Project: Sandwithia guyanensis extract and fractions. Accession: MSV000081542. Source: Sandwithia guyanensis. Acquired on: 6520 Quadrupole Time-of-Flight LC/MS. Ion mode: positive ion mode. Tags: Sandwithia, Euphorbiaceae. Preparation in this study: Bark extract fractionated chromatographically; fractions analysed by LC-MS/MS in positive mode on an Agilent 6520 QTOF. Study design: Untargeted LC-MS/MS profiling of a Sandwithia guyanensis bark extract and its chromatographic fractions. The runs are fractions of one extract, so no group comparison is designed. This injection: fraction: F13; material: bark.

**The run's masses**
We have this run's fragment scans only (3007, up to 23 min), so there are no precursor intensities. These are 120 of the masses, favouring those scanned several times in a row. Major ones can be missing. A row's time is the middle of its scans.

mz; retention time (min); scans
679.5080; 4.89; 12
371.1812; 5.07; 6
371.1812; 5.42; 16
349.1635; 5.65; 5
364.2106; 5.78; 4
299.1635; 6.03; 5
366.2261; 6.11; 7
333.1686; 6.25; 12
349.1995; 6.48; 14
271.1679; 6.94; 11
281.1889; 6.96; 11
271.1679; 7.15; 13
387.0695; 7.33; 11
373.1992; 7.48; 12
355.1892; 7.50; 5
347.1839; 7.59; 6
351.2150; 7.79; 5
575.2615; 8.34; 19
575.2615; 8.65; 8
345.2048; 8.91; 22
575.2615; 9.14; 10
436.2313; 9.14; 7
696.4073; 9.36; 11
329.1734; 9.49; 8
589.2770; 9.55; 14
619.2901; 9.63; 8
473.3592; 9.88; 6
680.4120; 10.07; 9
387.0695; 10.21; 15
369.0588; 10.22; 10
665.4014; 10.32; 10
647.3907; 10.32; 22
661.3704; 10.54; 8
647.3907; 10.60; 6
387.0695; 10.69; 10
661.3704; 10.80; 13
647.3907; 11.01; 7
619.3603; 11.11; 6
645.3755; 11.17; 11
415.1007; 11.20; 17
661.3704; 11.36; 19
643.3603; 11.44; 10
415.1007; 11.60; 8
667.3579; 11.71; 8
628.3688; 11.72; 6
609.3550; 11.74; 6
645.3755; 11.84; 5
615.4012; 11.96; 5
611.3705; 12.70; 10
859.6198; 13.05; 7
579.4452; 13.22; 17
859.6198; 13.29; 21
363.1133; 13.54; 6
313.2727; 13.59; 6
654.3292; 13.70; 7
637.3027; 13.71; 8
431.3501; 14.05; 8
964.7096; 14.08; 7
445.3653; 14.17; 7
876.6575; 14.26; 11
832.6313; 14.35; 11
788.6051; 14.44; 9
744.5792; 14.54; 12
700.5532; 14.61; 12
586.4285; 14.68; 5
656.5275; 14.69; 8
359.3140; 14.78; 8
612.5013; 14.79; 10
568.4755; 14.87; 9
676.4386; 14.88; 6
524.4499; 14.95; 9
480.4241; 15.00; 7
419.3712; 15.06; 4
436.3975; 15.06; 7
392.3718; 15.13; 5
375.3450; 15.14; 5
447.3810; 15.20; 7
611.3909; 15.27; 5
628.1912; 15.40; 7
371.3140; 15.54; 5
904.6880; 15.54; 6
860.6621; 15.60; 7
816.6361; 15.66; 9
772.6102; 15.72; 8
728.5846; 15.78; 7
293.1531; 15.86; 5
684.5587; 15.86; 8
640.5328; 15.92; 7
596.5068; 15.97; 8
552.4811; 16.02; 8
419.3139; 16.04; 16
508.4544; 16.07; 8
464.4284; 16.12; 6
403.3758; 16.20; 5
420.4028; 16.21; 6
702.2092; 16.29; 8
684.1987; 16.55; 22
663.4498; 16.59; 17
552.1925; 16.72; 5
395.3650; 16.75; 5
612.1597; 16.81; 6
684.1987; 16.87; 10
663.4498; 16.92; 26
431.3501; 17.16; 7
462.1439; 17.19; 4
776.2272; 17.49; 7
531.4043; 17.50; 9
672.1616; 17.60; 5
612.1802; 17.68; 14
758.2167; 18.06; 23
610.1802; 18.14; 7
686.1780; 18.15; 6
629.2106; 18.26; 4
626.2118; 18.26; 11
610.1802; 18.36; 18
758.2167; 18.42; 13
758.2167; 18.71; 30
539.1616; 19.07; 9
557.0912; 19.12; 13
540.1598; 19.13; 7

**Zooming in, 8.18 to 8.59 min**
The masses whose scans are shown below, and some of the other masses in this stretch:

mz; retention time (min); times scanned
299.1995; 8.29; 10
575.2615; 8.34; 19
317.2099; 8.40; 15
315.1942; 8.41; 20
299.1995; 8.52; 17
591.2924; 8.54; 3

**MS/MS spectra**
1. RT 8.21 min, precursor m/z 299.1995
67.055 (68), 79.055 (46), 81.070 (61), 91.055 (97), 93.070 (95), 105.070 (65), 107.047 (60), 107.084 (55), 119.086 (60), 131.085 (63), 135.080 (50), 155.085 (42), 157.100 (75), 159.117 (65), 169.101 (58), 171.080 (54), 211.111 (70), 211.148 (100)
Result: The ion is C20H27O2+.
Assigned peaks: 79.055: C6H7+; 81.070: C6H9+; 91.055: C7H7+; 93.070: C7H9+; 105.070: C8H9+; 119.086: C9H11+; 131.085: C10H11+; 135.080: C9H11O+; 155.085: C12H11+; 159.117: C12H15+; 169.101: C13H13+; 171.080: C12H11O+; 211.111: C15H15O+; 211.148: C16H19+

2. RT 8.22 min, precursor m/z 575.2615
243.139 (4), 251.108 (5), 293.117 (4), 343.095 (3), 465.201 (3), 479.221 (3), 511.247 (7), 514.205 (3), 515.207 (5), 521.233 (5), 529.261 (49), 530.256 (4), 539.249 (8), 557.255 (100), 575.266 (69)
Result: C34H39O8+; most likely C34H38O8 as [M+H]+. No structure assigned.
Assigned peaks: 511.247: C33H35O5+; 515.207: C31H31O7+; 521.233: C34H33O5+; 529.261: C33H37O6+; 557.255: C34H37O7+; 575.266: C34H39O8+ (precursor)

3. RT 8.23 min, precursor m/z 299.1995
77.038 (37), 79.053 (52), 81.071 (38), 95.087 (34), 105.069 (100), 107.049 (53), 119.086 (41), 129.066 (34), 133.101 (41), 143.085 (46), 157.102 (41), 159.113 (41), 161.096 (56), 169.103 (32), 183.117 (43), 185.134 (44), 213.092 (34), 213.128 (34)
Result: The ion is C20H27O2+.
Assigned peaks: 77.038: C6H5+; 81.071: C6H9+; 105.069: C8H9+; 107.049: C7H7O+; 119.086: C9H11+; 133.101: C10H13+; 143.085: C11H11+; 157.102: C12H13+; 161.096: C11H13O+; 183.117: C14H15+; 213.128: C15H17O+

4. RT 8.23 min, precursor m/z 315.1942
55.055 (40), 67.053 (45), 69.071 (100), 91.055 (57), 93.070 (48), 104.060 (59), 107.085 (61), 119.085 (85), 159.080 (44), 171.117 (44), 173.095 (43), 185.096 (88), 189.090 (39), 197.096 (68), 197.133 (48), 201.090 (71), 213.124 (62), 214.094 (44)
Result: The ion is C20H27O3+.
Assigned peaks: 55.055: C4H7+; 69.071: C5H9+; 91.055: C7H7+; 93.070: C7H9+; 107.085: C8H11+; 119.085: C9H11+; 159.080: C11H11O+; 171.117: C13H15+; 173.095: C12H13O+; 185.096: C13H13O+; 197.096: C14H13O+; 197.133: C15H17+

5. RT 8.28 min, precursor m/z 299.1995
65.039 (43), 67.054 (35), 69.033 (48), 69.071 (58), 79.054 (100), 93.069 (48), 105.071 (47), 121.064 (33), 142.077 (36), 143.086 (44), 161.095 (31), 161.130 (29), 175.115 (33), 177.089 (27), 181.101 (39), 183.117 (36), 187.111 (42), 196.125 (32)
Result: The ion is C20H27O2+.
Assigned peaks: 65.039: C5H5+; 67.054: C5H7+; 69.033: C4H5O+; 69.071: C5H9+; 79.054: C6H7+; 93.069: C7H9+; 105.071: C8H9+; 142.077: C11H10+•; 143.086: C11H11+; 161.095: C11H13O+; 181.101: C14H13+; 183.117: C14H15+; 196.125: C15H16+•

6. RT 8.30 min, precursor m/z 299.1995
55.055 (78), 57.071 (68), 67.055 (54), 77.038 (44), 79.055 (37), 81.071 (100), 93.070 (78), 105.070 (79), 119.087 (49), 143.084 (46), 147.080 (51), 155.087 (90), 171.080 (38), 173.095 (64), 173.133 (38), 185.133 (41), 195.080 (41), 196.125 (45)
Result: The ion is C20H27O2+.
Assigned peaks: 55.055: C4H7+; 67.055: C5H7+; 77.038: C6H5+; 79.055: C6H7+; 81.071: C6H9+; 93.070: C7H9+; 105.070: C8H9+; 147.080: C10H11O+; 171.080: C12H11O+; 173.133: C13H17+; 185.133: C14H17+; 196.125: C15H16+•

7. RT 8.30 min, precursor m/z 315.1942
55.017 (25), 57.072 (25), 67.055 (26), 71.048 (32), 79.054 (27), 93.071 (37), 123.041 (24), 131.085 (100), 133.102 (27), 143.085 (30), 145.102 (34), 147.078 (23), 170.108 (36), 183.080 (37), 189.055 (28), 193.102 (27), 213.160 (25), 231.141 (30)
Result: The ion is C20H27O3+.
Assigned peaks: 55.017: C3H3O+; 67.055: C5H7+; 79.054: C6H7+; 93.071: C7H9+; 131.085: C10H11+; 133.102: C10H13+; 143.085: C11H11+; 170.108: C13H14+•; 183.080: C13H11O+; 189.055: C11H9O3+

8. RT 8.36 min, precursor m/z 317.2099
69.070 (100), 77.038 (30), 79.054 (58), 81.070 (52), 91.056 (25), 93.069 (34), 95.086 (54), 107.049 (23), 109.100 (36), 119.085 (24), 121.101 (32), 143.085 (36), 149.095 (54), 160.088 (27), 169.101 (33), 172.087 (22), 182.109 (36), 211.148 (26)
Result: C20H29O3+; most likely C20H28O3 as [M+H]+. No structure assigned.
Structure candidates for C20H28O3 [M+H]+, most likely first: hydroxyretinoate, CC(C=CC1=C(C)C(O)CCC1(C)C)=CC=CC(C)=CC(=O)O (16%); Cinerin i, CC=CCC1=C(C)C(OC(=O)C2C(C=C(C)C)C2(C)C)CC1=O (10%); CC(=CC=CC(C)=CC(=O)O)C=C(O)C1=C(C)CCCC1(C)C (5%); Hardwickic acid, CC1CCC2(C)C(C(=O)O)=CCCC2C1(C)CCc1ccoc1 (3%); none of these (66%)
Assigned peaks: 69.070: C5H9+; 77.038: C6H5+; 79.054: C6H7+; 81.070: C6H9+; 93.069: C7H9+; 95.086: C7H11+; 107.049: C7H7O+; 119.085: C9H11+; 121.101: C9H13+; 143.085: C11H11+; 160.088: C11H12O+•; 169.101: C13H13+; 182.109: C14H14+•; 211.148: C16H19+

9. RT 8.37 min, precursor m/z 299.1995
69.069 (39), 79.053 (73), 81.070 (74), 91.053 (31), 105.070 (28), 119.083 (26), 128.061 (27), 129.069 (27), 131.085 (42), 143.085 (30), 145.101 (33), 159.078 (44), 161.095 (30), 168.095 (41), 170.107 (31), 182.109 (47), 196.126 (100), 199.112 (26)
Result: The ion is C20H27O2+.
Assigned peaks: 69.069: C5H9+; 81.070: C6H9+; 105.070: C8H9+; 131.085: C10H11+; 143.085: C11H11+; 145.101: C11H13+; 161.095: C11H13O+; 182.109: C14H14+•; 196.126: C15H16+•; 199.112: C14H15O+

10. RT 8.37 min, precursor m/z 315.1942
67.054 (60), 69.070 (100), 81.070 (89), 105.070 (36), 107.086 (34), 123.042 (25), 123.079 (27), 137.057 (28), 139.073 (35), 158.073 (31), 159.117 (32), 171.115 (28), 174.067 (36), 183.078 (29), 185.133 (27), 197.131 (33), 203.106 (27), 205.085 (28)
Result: The ion is C20H27O3+.
Structure candidates for C20H26O3 [M+H]+, most likely first: 4-Oxoretinoic acid, CC(C=CC1=C(C)C(=O)CCC1(C)C)=CC=CC(C)=CC(=O)O (24%); none of these (76%)
Assigned peaks: 67.054: C5H7+; 69.070: C5H9+; 81.070: C6H9+; 105.070: C8H9+; 107.086: C8H11+; 158.073: C11H10O+•; 159.117: C12H15+; 174.067: C11H10O2+•; 185.133: C14H17+; 203.106: C13H15O2+; 205.085: C12H13O3+

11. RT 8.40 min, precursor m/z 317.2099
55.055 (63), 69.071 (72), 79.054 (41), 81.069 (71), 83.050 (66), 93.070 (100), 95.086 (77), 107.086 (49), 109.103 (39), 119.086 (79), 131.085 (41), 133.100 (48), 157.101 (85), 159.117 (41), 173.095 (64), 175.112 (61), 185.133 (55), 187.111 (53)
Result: C20H29O3+; most likely C20H28O3 as [M+H]+. No structure assigned.
Assigned peaks: 55.055: C4H7+; 69.071: C5H9+; 79.054: C6H7+; 81.069: C6H9+; 83.050: C5H7O+; 93.070: C7H9+; 95.086: C7H11+; 107.086: C8H11+; 119.086: C9H11+; 131.085: C10H11+; 157.101: C12H13+; 159.117: C12H15+; 175.112: C12H15O+; 185.133: C14H17+

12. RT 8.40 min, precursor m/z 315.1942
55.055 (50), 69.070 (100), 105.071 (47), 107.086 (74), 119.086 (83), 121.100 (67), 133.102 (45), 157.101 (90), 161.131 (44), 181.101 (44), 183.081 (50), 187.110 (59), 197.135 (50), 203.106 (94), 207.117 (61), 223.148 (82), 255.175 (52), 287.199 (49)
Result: The ion is C20H27O3+.
Structure candidates for C20H26O3 [M+H]+, most likely first: Taxodione, CC(C)C1=CC2=CC(=O)C3C(C)(C)CCCC3(C)C2=C(O)C1=O (13%); CC(C)C1=CC(=O)C2=C(C(=O)CC3C(C)(C)CCCC23C)C1=O (4%); none of these (83%)
Assigned peaks: 55.055: C4H7+; 69.070: C5H9+; 107.086: C8H11+; 119.086: C9H11+; 121.100: C9H13+; 133.102: C10H13+; 157.101: C12H13+; 181.101: C14H13+; 183.081: C13H11O+; 223.148: C17H19+; 255.175: C18H23O+

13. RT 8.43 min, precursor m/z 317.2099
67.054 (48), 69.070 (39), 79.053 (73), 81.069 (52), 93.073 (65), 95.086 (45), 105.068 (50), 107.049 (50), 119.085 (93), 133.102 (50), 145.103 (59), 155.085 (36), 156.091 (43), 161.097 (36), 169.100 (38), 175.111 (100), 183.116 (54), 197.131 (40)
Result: The ion is C20H29O3+.
Structure candidates for C20H28O3 [M+H]+, most likely first: Petasin, C=C(C)C1CC2(C)C(=CC1=O)CCC(OC(=O)C(C)=CC)C2C (19%); phomactin C, CC1=CCCC2(C)OC2C(=O)C2=CCC(C)C(C)(CC1)C2C=O (3%); none of these (78%)
Assigned peaks: 67.054: C5H7+; 69.070: C5H9+; 81.069: C6H9+; 95.086: C7H11+; 107.049: C7H7O+; 119.085: C9H11+; 133.102: C10H13+; 155.085: C12H11+; 161.097: C11H13O+; 169.100: C13H13+; 175.111: C12H15O+

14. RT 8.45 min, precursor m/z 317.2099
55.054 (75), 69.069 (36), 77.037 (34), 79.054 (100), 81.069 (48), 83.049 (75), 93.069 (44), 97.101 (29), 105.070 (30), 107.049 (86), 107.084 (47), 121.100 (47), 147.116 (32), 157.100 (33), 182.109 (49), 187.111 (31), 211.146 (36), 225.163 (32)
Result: The ion is C20H29O3+.
Structure candidates for C20H28O3 [M+H]+, most likely first: hydroxyretinoate, CC(C=CC1=C(C)C(O)CCC1(C)C)=CC=CC(C)=CC(=O)O (9%); 5,6-epoxyretinoate, CC(C=CC12OC1(C)CCCC2(C)C)=CC=CC(C)=CC(=O)O (6%); Cinerin i, CC=CCC1=C(C)C(OC(=O)C2C(C=C(C)C)C2(C)C)CC1=O (4%); none of these (81%)
Assigned peaks: 55.054: C4H7+; 69.069: C5H9+; 79.054: C6H7+; 81.069: C6H9+; 83.049: C5H7O+; 93.069: C7H9+; 97.101: C7H13+; 105.070: C8H9+; 107.049: C7H7O+; 147.116: C11H15+; 182.109: C14H14+•; 187.111: C13H15O+; 225.163: C17H21+

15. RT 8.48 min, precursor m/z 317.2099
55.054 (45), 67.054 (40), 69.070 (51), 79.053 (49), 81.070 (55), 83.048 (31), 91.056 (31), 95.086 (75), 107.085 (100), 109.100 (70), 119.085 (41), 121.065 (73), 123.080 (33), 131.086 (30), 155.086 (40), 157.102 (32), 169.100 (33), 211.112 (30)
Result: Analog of 7-hydroxy-1,4a-dimethyl-9-oxo-7-propan-2-yl-2,3,4,4b,5,6,10,10a-octahydrophenanthrene-1-carboxylic acid (CC(C)C1(O)C=C2C(=O)CC3C(C)(C(=O)O)CCCC3(C)C2CC1); mass difference -18.0106, -H2O. That gives C20H29O3+. The link is tentative.
Assigned peaks: 55.054: C4H7+; 67.054: C5H7+; 69.070: C5H9+; 79.053: C6H7+; 81.070: C6H9+; 95.086: C7H11+; 107.085: C8H11+; 121.065: C8H9O+; 123.080: C8H11O+; 131.086: C10H11+; 155.086: C12H11+; 157.102: C12H13+

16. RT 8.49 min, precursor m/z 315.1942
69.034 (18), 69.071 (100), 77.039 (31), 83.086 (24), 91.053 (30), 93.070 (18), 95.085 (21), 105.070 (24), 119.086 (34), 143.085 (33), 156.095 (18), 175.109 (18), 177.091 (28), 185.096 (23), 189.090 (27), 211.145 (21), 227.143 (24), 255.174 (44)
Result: The ion is C20H27O3+.
Assigned peaks: 69.034: C4H5O+; 69.071: C5H9+; 77.039: C6H5+; 83.086: C6H11+; 93.070: C7H9+; 95.085: C7H11+; 105.070: C8H9+; 119.086: C9H11+; 143.085: C11H11+; 177.091: C11H13O2+; 185.096: C13H13O+; 227.143: C16H19O+; 255.174: C18H23O+

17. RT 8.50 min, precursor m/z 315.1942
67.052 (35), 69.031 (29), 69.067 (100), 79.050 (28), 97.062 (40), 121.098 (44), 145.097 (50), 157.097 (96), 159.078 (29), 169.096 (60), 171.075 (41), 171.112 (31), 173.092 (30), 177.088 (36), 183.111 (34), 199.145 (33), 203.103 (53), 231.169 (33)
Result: Tentative composition C20H27O3+. Much of the strong signal is not assigned to this ion.

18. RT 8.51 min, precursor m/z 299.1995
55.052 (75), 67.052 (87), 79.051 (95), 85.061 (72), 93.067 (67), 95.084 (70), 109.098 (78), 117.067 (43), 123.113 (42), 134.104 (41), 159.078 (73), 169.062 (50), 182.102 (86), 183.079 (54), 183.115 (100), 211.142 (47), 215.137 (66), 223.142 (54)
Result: The ion is C20H27O2+. A better scan would help confirm this. Much of the strong signal is not assigned to this ion.

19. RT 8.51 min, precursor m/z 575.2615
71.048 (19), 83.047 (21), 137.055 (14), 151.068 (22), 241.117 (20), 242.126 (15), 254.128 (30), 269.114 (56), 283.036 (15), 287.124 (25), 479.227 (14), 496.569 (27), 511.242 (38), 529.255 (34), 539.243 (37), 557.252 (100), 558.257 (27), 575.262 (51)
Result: Tentative composition C34H39O8+. A better scan would help confirm this. Much of the strong signal is not assigned to this ion.

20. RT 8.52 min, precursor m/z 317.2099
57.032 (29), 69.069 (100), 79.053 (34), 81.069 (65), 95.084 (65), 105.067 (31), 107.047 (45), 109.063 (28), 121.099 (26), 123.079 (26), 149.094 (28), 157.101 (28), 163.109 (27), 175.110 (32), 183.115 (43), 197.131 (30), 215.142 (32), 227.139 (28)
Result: The ion is C20H29O3+. Much of the strong signal is not assigned to this ion.

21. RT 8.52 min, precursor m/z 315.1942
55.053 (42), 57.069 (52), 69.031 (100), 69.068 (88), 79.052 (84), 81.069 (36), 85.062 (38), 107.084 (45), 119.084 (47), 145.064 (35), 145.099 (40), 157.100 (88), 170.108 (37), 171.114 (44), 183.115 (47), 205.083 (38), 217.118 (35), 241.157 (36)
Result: Tentative composition C20H27O3+. Much of the strong signal is not assigned to this ion.

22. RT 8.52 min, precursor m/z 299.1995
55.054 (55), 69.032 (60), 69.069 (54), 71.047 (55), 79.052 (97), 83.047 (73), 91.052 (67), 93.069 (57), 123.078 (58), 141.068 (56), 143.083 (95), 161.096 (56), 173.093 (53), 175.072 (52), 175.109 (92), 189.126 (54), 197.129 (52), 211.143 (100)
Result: The ion is C20H27O2+. Much of the strong signal is not assigned to this ion.

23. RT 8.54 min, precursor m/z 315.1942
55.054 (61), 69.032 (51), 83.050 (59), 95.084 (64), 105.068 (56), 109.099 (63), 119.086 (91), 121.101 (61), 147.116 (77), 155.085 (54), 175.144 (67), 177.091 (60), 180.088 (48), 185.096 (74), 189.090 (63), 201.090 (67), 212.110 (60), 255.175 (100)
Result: The ion is C20H27O3+.

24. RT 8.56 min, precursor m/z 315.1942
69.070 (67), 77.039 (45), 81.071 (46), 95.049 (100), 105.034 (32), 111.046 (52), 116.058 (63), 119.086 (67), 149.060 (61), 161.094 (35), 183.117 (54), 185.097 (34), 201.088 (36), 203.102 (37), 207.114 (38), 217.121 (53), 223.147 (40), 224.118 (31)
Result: The ion is C20H27O3+.
Assigned peaks: 69.070: C5H9+; 77.039: C6H5+; 81.071: C6H9+; 95.049: C6H7O+; 105.034: C7H5O+; 119.086: C9H11+; 149.060: C9H9O2+; 183.117: C14H15+

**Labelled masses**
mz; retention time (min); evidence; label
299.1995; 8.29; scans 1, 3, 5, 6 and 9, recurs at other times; C20H27O2+ (perhaps background, or a peak's tail)
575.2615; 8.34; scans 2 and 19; probably C34H38O8 [M+H]+
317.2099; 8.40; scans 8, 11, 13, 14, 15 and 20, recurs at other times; probably C20H28O3 [M+H]+ (perhaps background, or a peak's tail)
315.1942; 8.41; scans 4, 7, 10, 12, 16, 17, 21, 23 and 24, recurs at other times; C20H27O3+ (perhaps background, or a peak's tail)
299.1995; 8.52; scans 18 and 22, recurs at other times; probably C20H27O2+ (the spectrum may be mixed) (perhaps background, or a peak's tail)
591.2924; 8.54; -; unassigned